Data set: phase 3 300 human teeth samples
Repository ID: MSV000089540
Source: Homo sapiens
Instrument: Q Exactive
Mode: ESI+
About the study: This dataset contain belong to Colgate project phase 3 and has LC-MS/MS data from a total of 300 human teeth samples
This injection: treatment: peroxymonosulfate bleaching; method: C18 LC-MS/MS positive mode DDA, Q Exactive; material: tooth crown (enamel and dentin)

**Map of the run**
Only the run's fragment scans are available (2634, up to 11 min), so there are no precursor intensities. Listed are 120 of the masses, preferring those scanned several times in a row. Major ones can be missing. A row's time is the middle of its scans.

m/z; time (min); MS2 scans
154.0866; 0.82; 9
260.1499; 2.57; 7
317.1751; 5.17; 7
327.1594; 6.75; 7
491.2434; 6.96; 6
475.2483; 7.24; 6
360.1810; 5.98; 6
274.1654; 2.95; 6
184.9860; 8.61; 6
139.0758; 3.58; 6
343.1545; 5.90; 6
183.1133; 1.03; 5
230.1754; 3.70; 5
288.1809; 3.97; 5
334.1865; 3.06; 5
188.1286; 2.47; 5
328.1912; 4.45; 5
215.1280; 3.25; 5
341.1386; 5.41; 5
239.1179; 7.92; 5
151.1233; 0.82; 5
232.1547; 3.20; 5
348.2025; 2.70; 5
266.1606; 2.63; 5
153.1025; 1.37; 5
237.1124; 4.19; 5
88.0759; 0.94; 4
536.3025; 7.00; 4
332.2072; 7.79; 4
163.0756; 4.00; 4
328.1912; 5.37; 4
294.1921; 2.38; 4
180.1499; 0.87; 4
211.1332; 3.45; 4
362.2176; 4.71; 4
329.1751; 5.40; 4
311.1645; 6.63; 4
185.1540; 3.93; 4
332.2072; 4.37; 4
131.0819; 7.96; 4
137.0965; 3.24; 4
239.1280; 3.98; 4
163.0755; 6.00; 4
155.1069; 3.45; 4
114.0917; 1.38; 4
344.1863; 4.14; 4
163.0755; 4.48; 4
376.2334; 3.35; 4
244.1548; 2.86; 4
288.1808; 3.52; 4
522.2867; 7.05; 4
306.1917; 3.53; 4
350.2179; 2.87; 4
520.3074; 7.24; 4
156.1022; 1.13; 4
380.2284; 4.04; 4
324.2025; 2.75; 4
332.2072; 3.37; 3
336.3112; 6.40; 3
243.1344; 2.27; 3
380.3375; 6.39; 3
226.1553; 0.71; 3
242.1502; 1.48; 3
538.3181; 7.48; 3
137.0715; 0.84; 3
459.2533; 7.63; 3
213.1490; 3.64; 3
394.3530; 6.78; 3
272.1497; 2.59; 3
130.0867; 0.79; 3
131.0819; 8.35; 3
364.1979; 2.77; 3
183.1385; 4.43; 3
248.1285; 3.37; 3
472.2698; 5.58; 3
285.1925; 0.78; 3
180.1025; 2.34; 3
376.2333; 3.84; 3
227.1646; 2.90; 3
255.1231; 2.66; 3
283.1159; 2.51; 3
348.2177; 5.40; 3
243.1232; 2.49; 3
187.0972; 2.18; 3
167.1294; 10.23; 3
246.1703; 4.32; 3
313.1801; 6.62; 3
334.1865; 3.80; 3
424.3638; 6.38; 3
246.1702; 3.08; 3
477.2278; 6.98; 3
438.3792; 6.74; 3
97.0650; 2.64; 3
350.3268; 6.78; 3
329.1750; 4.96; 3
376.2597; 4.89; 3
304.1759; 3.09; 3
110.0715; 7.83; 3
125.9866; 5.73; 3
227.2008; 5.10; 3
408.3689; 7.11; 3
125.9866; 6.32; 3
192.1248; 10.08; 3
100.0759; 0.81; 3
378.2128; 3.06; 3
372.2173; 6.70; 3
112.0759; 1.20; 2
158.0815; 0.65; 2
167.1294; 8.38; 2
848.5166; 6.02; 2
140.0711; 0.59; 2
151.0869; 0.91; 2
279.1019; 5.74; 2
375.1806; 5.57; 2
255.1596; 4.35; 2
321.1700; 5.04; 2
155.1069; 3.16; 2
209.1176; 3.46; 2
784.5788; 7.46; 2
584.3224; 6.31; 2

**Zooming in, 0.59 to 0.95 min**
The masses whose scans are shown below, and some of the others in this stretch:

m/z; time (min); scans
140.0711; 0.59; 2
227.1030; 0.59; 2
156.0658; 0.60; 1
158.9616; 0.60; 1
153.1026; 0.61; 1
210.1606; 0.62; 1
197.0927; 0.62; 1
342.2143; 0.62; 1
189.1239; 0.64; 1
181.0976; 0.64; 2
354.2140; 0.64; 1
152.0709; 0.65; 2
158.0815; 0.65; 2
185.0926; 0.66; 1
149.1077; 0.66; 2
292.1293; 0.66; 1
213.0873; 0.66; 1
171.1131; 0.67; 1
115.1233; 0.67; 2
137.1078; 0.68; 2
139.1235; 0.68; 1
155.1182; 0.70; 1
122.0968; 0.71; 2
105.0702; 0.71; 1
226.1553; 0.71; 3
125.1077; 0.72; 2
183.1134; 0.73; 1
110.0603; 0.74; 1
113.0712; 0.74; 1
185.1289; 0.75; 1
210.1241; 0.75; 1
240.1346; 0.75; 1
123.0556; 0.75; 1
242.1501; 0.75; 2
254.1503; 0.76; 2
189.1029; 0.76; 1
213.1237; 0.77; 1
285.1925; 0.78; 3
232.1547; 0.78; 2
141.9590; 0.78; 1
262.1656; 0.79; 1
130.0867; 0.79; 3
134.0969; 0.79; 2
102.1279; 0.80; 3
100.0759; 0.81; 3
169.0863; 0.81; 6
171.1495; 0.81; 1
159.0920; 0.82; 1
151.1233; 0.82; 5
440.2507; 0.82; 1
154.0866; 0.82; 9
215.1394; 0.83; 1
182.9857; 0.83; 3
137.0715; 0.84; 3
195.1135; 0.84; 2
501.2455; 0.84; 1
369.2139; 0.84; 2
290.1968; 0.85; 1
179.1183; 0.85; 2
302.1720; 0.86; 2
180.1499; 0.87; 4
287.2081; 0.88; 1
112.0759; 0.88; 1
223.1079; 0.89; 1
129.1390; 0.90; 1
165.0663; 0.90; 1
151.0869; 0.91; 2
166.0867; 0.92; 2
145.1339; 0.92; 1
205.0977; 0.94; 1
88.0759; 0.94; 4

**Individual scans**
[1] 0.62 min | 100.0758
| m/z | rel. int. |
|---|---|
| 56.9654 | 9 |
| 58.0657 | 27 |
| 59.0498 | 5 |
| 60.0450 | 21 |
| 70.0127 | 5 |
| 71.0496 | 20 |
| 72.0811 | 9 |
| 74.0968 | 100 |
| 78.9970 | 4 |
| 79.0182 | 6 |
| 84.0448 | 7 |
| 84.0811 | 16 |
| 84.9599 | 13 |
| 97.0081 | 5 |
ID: Assigned product ions: 72.0811 C4H10N+, 71.0496 C4H7O+, 60.0450 C2H6NO+, 58.0657 C3H8N+. Composition C5H10NO+; not identified further. Some main peaks are unassigned, so the spectrum may be mixed.

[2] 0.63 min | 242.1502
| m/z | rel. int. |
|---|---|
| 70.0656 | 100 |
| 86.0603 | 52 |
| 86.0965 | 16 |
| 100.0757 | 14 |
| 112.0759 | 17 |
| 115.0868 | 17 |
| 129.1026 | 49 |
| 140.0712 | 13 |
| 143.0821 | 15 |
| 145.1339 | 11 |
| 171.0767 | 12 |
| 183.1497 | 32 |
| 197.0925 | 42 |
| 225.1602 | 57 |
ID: Assigned product ions: 197.0925 C9H13N2O3+, 129.1026 C6H13N2O+, 86.0603 C4H8NO+, 70.0656 C4H8N+. Tentative composition C11H20N3O3+. Estimated probability 0.75.

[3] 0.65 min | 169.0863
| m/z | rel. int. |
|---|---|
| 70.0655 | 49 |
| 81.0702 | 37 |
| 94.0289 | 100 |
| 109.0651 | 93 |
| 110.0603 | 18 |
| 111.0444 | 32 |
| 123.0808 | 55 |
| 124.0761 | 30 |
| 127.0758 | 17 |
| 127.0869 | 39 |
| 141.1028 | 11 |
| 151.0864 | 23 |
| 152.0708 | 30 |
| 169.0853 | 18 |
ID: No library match. No confident formula. Mass differences fit C2H2O to 127.0758, C2H4O2 to 109.0651. Fragments with one fitting formula: 127.0869 C6H11N2O+, 111.0444 C6H7O2+, 109.0651 C7H9O+, 94.0289 C5H4NO+, 81.0702 C6H9+.

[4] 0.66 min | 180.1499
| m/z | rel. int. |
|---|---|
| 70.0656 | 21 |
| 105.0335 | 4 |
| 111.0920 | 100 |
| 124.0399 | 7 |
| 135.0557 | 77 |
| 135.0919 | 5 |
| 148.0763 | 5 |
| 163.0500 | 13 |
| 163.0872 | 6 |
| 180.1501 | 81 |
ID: Fragments: 111.0920 C6H11N2+, 70.0656 C4H8N+. Tentative composition C10H18N3+. Estimated probability 0.76.

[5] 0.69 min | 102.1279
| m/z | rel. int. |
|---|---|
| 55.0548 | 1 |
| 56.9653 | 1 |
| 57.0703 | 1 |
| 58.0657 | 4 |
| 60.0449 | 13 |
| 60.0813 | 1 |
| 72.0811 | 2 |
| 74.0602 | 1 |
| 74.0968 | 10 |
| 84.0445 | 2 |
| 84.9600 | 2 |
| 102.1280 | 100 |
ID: Peaks explained: 74.0968 C4H12N+, 72.0811 C4H10N+, 58.0657 C3H8N+. Ion C6H16N+, likely [M+H]+ of C6H15N; structure open.

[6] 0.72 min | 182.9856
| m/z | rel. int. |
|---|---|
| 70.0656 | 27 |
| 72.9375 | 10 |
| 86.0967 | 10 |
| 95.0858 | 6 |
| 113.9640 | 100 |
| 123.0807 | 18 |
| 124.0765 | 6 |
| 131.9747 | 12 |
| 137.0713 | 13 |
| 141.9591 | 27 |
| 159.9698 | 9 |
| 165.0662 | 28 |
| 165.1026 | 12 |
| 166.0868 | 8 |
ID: Likely iron adduct ion: FeC5H7N2O2+. Estimated probability 0.70.

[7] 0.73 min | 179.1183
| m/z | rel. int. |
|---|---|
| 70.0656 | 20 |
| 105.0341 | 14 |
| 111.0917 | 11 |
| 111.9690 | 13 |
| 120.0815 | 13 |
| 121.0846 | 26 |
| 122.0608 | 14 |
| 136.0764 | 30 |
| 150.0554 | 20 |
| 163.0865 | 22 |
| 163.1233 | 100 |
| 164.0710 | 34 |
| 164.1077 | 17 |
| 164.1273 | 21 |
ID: Assigned product ions: 163.0865 C9H11N2O+, 136.0764 C8H10NO+. Tentative composition C10H15N2O+.

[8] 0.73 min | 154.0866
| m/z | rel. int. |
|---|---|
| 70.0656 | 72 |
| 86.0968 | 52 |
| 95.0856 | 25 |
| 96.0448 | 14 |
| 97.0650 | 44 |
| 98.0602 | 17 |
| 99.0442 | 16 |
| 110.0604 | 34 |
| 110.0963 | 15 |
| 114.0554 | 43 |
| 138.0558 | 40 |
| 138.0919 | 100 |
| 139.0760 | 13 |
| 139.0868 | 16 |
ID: Assigned ions: 138.0558 C7H8NO2+, 114.0554 C5H8NO2+, 97.0650 C6H9O+, 70.0656 C4H8N+. Tentative composition C8H12NO2+. Estimated probability 0.89.

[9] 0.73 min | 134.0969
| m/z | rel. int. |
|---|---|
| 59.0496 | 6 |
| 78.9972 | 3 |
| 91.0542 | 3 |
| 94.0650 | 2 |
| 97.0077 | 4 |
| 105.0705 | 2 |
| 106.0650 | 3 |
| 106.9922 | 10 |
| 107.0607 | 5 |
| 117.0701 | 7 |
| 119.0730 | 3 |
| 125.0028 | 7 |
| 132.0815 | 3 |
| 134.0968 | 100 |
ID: Composition C9H12N+; not identified further.

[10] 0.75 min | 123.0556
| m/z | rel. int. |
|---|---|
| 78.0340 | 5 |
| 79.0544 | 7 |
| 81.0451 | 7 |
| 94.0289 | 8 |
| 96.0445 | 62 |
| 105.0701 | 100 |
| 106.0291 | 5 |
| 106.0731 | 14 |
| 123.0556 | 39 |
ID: Fragment formulas: 106.0291 C6H4NO+, 96.0445 C5H6NO+, 94.0289 C5H4NO+, 81.0451 C4H5N2+. Ion C6H7N2O+, likely [M+H]+ of C6H6N2O; structure open.

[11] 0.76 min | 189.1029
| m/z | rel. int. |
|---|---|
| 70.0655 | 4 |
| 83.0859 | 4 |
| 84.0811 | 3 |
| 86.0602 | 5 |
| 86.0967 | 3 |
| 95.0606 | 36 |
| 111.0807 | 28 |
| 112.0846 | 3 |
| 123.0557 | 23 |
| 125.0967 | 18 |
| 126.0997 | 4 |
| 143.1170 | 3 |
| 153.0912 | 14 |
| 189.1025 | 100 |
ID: Assigned product ions: 111.0807 C7H11O+, 95.0606 C5H7N2+. Tentative composition C11H13N2O+. Estimated probability 0.55.

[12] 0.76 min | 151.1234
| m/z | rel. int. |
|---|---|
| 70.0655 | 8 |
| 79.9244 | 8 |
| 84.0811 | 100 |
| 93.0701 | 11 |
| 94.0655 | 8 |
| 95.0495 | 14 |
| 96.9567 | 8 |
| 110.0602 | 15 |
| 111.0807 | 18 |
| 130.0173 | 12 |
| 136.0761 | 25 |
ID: Fragment formulas: 94.0655 C6H8N+, 93.0701 C7H9+, 84.0811 C5H10N+, 70.0655 C4H8N+. Tentative composition C9H15N2+. Estimated probability 0.80.

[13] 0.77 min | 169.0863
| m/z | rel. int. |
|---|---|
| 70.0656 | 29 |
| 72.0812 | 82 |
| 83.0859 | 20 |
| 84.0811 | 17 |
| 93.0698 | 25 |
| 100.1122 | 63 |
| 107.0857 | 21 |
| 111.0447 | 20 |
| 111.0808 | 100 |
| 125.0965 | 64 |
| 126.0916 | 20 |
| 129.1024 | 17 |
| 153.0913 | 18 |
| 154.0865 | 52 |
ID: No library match. No confident formula. Mass differences fit CO2 to 125.0965, C3H2O3 to 83.0859. Fragments with one fitting formula: 125.0965 C8H13O+, 111.0808 C7H11O+, 111.0447 C6H7O2+, 107.0857 C8H11+, 93.0698 C7H9+.

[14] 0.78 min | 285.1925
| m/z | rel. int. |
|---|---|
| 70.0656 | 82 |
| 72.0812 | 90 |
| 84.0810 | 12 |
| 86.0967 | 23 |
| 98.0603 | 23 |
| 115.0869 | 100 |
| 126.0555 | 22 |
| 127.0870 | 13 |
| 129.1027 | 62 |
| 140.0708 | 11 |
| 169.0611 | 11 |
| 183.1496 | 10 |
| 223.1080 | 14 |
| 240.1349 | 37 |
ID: Ion C13H25N4O3+, likely [M+H]+ of C13H24N4O3; structure open. This scan alone may not settle the call. Estimated probability 0.84.

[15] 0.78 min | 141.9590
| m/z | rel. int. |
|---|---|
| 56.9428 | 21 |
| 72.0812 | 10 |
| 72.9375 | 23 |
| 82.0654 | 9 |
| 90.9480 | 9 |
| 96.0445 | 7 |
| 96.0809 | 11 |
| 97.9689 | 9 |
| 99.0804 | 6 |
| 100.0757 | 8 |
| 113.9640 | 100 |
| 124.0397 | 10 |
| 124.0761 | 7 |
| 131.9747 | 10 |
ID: Likely iron adduct ion: FeC3H4NO2+. Estimated probability 0.97.

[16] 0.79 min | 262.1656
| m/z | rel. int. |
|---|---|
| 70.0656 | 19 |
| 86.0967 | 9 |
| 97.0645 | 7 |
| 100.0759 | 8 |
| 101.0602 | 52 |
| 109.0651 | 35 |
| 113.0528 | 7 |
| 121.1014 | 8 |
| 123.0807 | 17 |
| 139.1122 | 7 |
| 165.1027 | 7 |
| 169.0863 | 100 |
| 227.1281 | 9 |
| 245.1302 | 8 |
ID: Assigned ions: 227.1281 C12H19O4+, 169.0863 C9H13O3+, 109.0651 C7H9O+, 101.0602 C5H9O2+. Ion C12H24NO5+, likely [M+NH4]+ of C12H20O5; structure open. Estimated probability 0.85.

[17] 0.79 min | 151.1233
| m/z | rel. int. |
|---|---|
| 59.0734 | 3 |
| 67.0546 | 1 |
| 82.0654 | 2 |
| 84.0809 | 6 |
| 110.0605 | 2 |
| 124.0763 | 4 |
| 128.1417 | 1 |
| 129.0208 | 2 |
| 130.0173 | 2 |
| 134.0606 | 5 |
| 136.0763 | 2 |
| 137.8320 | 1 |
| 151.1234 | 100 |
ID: Assigned product ions: 84.0809 C5H10N+, 82.0654 C5H8N+, 67.0546 C5H7+. Tentative composition C9H15N2+.

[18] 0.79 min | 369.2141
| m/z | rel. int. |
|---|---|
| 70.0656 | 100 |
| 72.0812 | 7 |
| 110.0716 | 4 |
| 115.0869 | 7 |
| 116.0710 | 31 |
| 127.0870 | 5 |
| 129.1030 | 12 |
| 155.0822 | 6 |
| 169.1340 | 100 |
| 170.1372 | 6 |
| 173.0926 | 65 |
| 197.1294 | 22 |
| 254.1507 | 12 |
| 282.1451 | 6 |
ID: Assigned ions: 173.0926 C7H13N2O3+, 169.1340 C9H17N2O+, 116.0710 C5H10NO2+, 70.0656 C4H8N+. Likely Pro-Val-Gly-Pro, CC(C)C(NC(=O)C1CCCN1)C(=O)NCC(=O)N1CCCC1C(=O)O or a close isomer (C17H28N4O5, [M+H]+). Estimated probability 0.73. Likely class: Polypeptides.

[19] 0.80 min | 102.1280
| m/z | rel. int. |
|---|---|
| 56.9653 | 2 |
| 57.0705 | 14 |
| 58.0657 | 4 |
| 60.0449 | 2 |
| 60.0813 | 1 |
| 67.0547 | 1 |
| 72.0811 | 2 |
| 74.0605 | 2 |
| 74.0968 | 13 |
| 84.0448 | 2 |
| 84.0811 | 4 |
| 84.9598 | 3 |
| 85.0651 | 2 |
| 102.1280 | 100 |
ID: Assigned product ions: 74.0968 C4H12N+, 58.0657 C3H8N+, 57.0705 C4H9+. Tentatively Triethylamine, CCN(CC)CC (C6H15N, [M+H]+). Estimated probability 0.68. Likely class: Organonitrogen compounds.
Possible structures for C6H15N [M+H]+ (probability): Triethylamine, CCN(CC)CC: 0.68; N,N-dimethylbutylamine, CCCCN(C)C: 0.03; not listed: 0.29

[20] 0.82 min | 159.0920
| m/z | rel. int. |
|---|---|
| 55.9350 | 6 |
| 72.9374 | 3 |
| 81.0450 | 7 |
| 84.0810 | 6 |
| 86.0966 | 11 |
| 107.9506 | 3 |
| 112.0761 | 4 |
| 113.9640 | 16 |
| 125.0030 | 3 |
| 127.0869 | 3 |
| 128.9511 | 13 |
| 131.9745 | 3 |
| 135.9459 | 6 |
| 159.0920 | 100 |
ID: Ion C10H11N2+, likely [M+H]+ of C10H10N2; structure open.

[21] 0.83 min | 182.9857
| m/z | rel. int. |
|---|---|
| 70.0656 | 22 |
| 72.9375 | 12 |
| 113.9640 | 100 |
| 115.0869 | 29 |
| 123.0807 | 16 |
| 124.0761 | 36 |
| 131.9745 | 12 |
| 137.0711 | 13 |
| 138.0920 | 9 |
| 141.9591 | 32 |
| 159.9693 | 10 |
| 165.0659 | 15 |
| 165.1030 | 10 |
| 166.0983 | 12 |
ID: Likely iron adduct ion: FeC5H7N2O2+. Estimated probability 0.87.

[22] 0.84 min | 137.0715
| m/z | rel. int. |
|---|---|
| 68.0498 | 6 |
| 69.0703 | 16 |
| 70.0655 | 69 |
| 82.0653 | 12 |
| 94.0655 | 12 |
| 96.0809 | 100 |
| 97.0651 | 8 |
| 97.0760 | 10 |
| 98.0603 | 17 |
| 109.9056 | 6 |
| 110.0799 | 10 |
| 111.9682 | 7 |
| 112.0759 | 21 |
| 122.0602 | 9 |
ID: Fragments: 98.0603 C5H8NO+, 82.0653 C5H8N+, 70.0655 C4H8N+, 69.0703 C5H9+. Tentative composition C7H9N2O+. Estimated probability 0.54.

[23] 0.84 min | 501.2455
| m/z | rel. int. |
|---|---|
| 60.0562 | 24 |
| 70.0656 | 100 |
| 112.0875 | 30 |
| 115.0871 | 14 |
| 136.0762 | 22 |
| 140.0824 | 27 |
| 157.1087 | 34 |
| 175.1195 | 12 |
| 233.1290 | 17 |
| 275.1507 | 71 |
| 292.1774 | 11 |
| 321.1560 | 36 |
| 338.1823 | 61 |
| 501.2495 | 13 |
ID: Fragment formulas: 338.1823 C15H24N5O4+, 321.1560 C15H21N4O4+, 157.1087 C6H13N4O+, 70.0656 C4H8N+. Tentatively Arg-Tyr-Tyr, NC(N)=NCCCC(N)C(=O)NC(Cc1ccc(O)cc1)C(=O)NC(Cc1ccc(O)cc1)C(=O)O or a related isomer (C24H32N6O6, [M+H]+). Estimated probability 0.53.

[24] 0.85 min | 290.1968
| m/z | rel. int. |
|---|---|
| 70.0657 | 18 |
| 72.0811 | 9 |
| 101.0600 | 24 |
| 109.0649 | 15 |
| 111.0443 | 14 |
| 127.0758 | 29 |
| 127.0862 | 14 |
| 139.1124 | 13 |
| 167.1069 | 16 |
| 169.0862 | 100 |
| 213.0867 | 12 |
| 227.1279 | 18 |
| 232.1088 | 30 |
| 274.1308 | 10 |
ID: Fragments: 127.0758 C7H11O2+, 101.0600 C5H9O2+. Tentative composition C14H28NO5+. Some main peaks are unassigned, so the spectrum may be mixed.

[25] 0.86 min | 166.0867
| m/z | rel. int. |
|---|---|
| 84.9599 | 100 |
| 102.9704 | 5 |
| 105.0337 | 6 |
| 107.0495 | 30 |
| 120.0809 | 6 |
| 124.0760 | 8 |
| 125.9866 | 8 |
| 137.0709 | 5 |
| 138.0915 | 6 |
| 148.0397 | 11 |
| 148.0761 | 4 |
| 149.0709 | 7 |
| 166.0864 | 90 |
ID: Composition C9H12NO2+; not identified further. Possibly formed in the source.

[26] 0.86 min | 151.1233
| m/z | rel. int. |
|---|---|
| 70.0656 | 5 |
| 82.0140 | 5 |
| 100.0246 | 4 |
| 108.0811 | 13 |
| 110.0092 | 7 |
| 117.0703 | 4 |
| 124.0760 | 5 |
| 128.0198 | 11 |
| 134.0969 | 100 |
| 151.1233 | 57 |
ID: Composition C9H15N2+; not identified further. This scan alone may not settle the call. Estimated probability 0.95.

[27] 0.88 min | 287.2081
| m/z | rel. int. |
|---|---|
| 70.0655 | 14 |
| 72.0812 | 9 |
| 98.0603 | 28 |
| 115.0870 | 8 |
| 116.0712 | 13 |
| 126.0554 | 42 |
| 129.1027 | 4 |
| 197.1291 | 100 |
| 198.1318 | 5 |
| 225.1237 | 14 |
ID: Peaks explained: 197.1291 C10H17N2O2+, 126.0554 C6H8NO2+, 98.0603 C5H8NO+, 70.0655 C4H8N+. Tentative composition C13H27N4O3+. Estimated probability 0.68.

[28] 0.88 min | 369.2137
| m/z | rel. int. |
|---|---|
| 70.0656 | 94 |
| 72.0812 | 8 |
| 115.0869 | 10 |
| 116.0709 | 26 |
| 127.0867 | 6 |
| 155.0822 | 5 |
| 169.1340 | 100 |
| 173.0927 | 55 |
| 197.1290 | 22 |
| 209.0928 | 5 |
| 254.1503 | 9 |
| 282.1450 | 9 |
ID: Fragment formulas: 173.0927 C7H13N2O3+, 169.1340 C9H17N2O+, 70.0656 C4H8N+. Likely Pro-Val-Gly-Pro, CC(C)C(NC(=O)C1CCCN1)C(=O)NCC(=O)N1CCCC1C(=O)O or a close isomer (C17H28N4O5, [M+H]+). Estimated probability 0.73. Likely class: Polypeptides.

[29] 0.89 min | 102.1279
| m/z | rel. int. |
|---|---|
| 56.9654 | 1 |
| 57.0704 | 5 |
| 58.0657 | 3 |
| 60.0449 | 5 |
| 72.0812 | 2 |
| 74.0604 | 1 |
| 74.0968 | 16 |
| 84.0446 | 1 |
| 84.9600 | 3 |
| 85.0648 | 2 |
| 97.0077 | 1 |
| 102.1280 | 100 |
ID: Fragment formulas: 74.0968 C4H12N+, 72.0812 C4H10N+, 58.0657 C3H8N+, 57.0704 C4H9+. [M+H]+ of C6H15N, probably Triethylamine, CCN(CC)CC. Estimated probability 0.70. Likely class: Organonitrogen compounds.
Possible structures for C6H15N [M+H]+ (probability): Triethylamine, CCN(CC)CC: 0.70; not listed: 0.30

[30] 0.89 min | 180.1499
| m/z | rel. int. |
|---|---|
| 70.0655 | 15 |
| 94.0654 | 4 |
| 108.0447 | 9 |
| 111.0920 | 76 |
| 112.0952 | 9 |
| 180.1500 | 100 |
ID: Composition C10H18N3+; not identified further. This scan alone may not settle the call. Estimated probability 0.97.

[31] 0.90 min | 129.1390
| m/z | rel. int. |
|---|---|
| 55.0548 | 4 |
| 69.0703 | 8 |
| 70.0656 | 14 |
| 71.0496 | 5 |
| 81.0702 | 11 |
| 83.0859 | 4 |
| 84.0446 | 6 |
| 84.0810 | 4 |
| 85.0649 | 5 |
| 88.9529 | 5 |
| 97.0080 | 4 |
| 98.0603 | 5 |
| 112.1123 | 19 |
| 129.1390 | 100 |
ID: Assigned ions: 112.1123 C7H14N+, 84.0810 C5H10N+, 83.0859 C6H11+, 70.0656 C4H8N+, 69.0703 C5H9+, 55.0548 C4H7+. Ion C7H17N2+, likely [M+H]+ of C7H16N2; structure open. Estimated probability 0.86.

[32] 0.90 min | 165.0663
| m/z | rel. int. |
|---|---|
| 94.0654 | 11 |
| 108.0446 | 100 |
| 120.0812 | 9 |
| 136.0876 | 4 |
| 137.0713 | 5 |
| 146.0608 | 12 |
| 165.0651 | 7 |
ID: Assigned product ions: 137.0713 C7H9N2O+, 108.0446 C6H6NO+, 94.0654 C6H8N+. Ion C8H9N2O2+, likely [M+H]+ of C8H8N2O2; structure open. Estimated probability 0.75.

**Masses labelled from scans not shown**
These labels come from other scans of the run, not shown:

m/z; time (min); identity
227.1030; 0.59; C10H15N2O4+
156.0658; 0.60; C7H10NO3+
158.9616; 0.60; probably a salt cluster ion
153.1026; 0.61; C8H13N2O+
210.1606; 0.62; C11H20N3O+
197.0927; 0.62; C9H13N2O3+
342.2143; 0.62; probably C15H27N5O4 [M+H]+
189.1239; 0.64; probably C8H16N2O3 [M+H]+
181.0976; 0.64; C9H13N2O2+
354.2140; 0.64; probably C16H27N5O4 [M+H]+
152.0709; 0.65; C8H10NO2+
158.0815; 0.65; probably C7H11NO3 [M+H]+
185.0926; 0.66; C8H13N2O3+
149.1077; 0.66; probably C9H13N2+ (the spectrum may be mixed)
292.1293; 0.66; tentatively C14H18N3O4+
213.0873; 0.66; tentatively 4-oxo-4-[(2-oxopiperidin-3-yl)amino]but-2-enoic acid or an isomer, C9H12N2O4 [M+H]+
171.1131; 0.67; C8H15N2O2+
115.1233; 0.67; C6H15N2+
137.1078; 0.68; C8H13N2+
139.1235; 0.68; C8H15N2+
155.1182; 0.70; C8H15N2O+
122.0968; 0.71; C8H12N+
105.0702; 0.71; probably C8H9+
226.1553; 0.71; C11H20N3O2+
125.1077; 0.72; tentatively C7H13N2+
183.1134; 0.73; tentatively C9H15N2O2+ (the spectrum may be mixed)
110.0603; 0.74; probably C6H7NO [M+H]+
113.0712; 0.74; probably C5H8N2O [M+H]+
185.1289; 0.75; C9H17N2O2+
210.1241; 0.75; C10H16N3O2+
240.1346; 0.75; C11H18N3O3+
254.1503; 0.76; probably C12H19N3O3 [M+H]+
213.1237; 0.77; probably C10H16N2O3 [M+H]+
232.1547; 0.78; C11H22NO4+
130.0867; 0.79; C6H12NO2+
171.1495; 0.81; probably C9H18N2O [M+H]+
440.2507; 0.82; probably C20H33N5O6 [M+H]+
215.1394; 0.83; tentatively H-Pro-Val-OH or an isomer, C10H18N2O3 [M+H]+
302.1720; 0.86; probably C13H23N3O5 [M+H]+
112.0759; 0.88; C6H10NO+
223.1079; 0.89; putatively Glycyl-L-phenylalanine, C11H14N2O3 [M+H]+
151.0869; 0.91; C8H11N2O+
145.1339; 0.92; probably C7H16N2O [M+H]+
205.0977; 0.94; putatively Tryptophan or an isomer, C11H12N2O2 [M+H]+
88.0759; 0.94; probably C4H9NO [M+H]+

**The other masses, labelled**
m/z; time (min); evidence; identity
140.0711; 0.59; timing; probably [M+H-H2O]+ of the molecule that gives 158.0815 (C7H11NO3)
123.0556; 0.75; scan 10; probably C6H6N2O [M+H]+
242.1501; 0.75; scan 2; tentatively C11H20N3O3+
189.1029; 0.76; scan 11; tentatively C11H13N2O+
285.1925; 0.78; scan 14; probably C13H24N4O3 [M+H]+
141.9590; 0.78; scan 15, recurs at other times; probably an iron adduct ion (perhaps background, or a peak's tail)
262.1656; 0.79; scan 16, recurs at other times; probably C12H20O5 [M+NH4]+ (perhaps background, or a peak's tail)
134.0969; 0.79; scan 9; probably C9H12N+
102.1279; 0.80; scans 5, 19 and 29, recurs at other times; likely Triethylamine, C6H15N [M+H]+, usually a lab contaminant (perhaps background, or a peak's tail)
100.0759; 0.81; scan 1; probably C5H10NO+ (the spectrum may be mixed)
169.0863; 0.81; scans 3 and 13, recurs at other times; unlabelled (perhaps background, or a peak's tail)
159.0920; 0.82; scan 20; probably C10H10N2 [M+H]+
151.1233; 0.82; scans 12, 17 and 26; tentatively C9H15N2+
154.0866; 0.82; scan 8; tentatively C8H12NO2+
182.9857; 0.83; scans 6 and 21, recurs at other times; probably an iron adduct ion (perhaps background, or a peak's tail)
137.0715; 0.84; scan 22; tentatively C7H9N2O+
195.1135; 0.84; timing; probably [M+H-H2O]+ of the molecule that gives 213.1237 (C10H16N2O3)
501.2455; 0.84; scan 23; tentatively Arg-Tyr-Tyr or an isomer, C24H32N6O6 [M+H]+
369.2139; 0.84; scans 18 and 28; likely Pro-Val-Gly-Pro or an isomer, C17H28N4O5 [M+H]+
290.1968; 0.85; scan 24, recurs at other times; tentatively C14H28NO5+ (the spectrum may be mixed) (perhaps background, or a peak's tail)
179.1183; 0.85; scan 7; tentatively C10H15N2O+
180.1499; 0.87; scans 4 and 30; tentatively C10H18N3+
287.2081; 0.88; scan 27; tentatively C13H27N4O3+
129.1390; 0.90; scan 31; probably C7H16N2 [M+H]+
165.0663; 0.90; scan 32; probably C8H8N2O2 [M+H]+
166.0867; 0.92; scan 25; probably C9H12NO2+

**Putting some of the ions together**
- At 0.65 min, 2 masses probably come from one molecule, C7H11NO3: 158.0815 [M+H]+ and 140.0711 [M+H-H2O]+.
- At 0.77 min, 2 masses probably come from one molecule, C10H16N2O3: 213.1237 [M+H]+ and 195.1135 [M+H-H2O]+.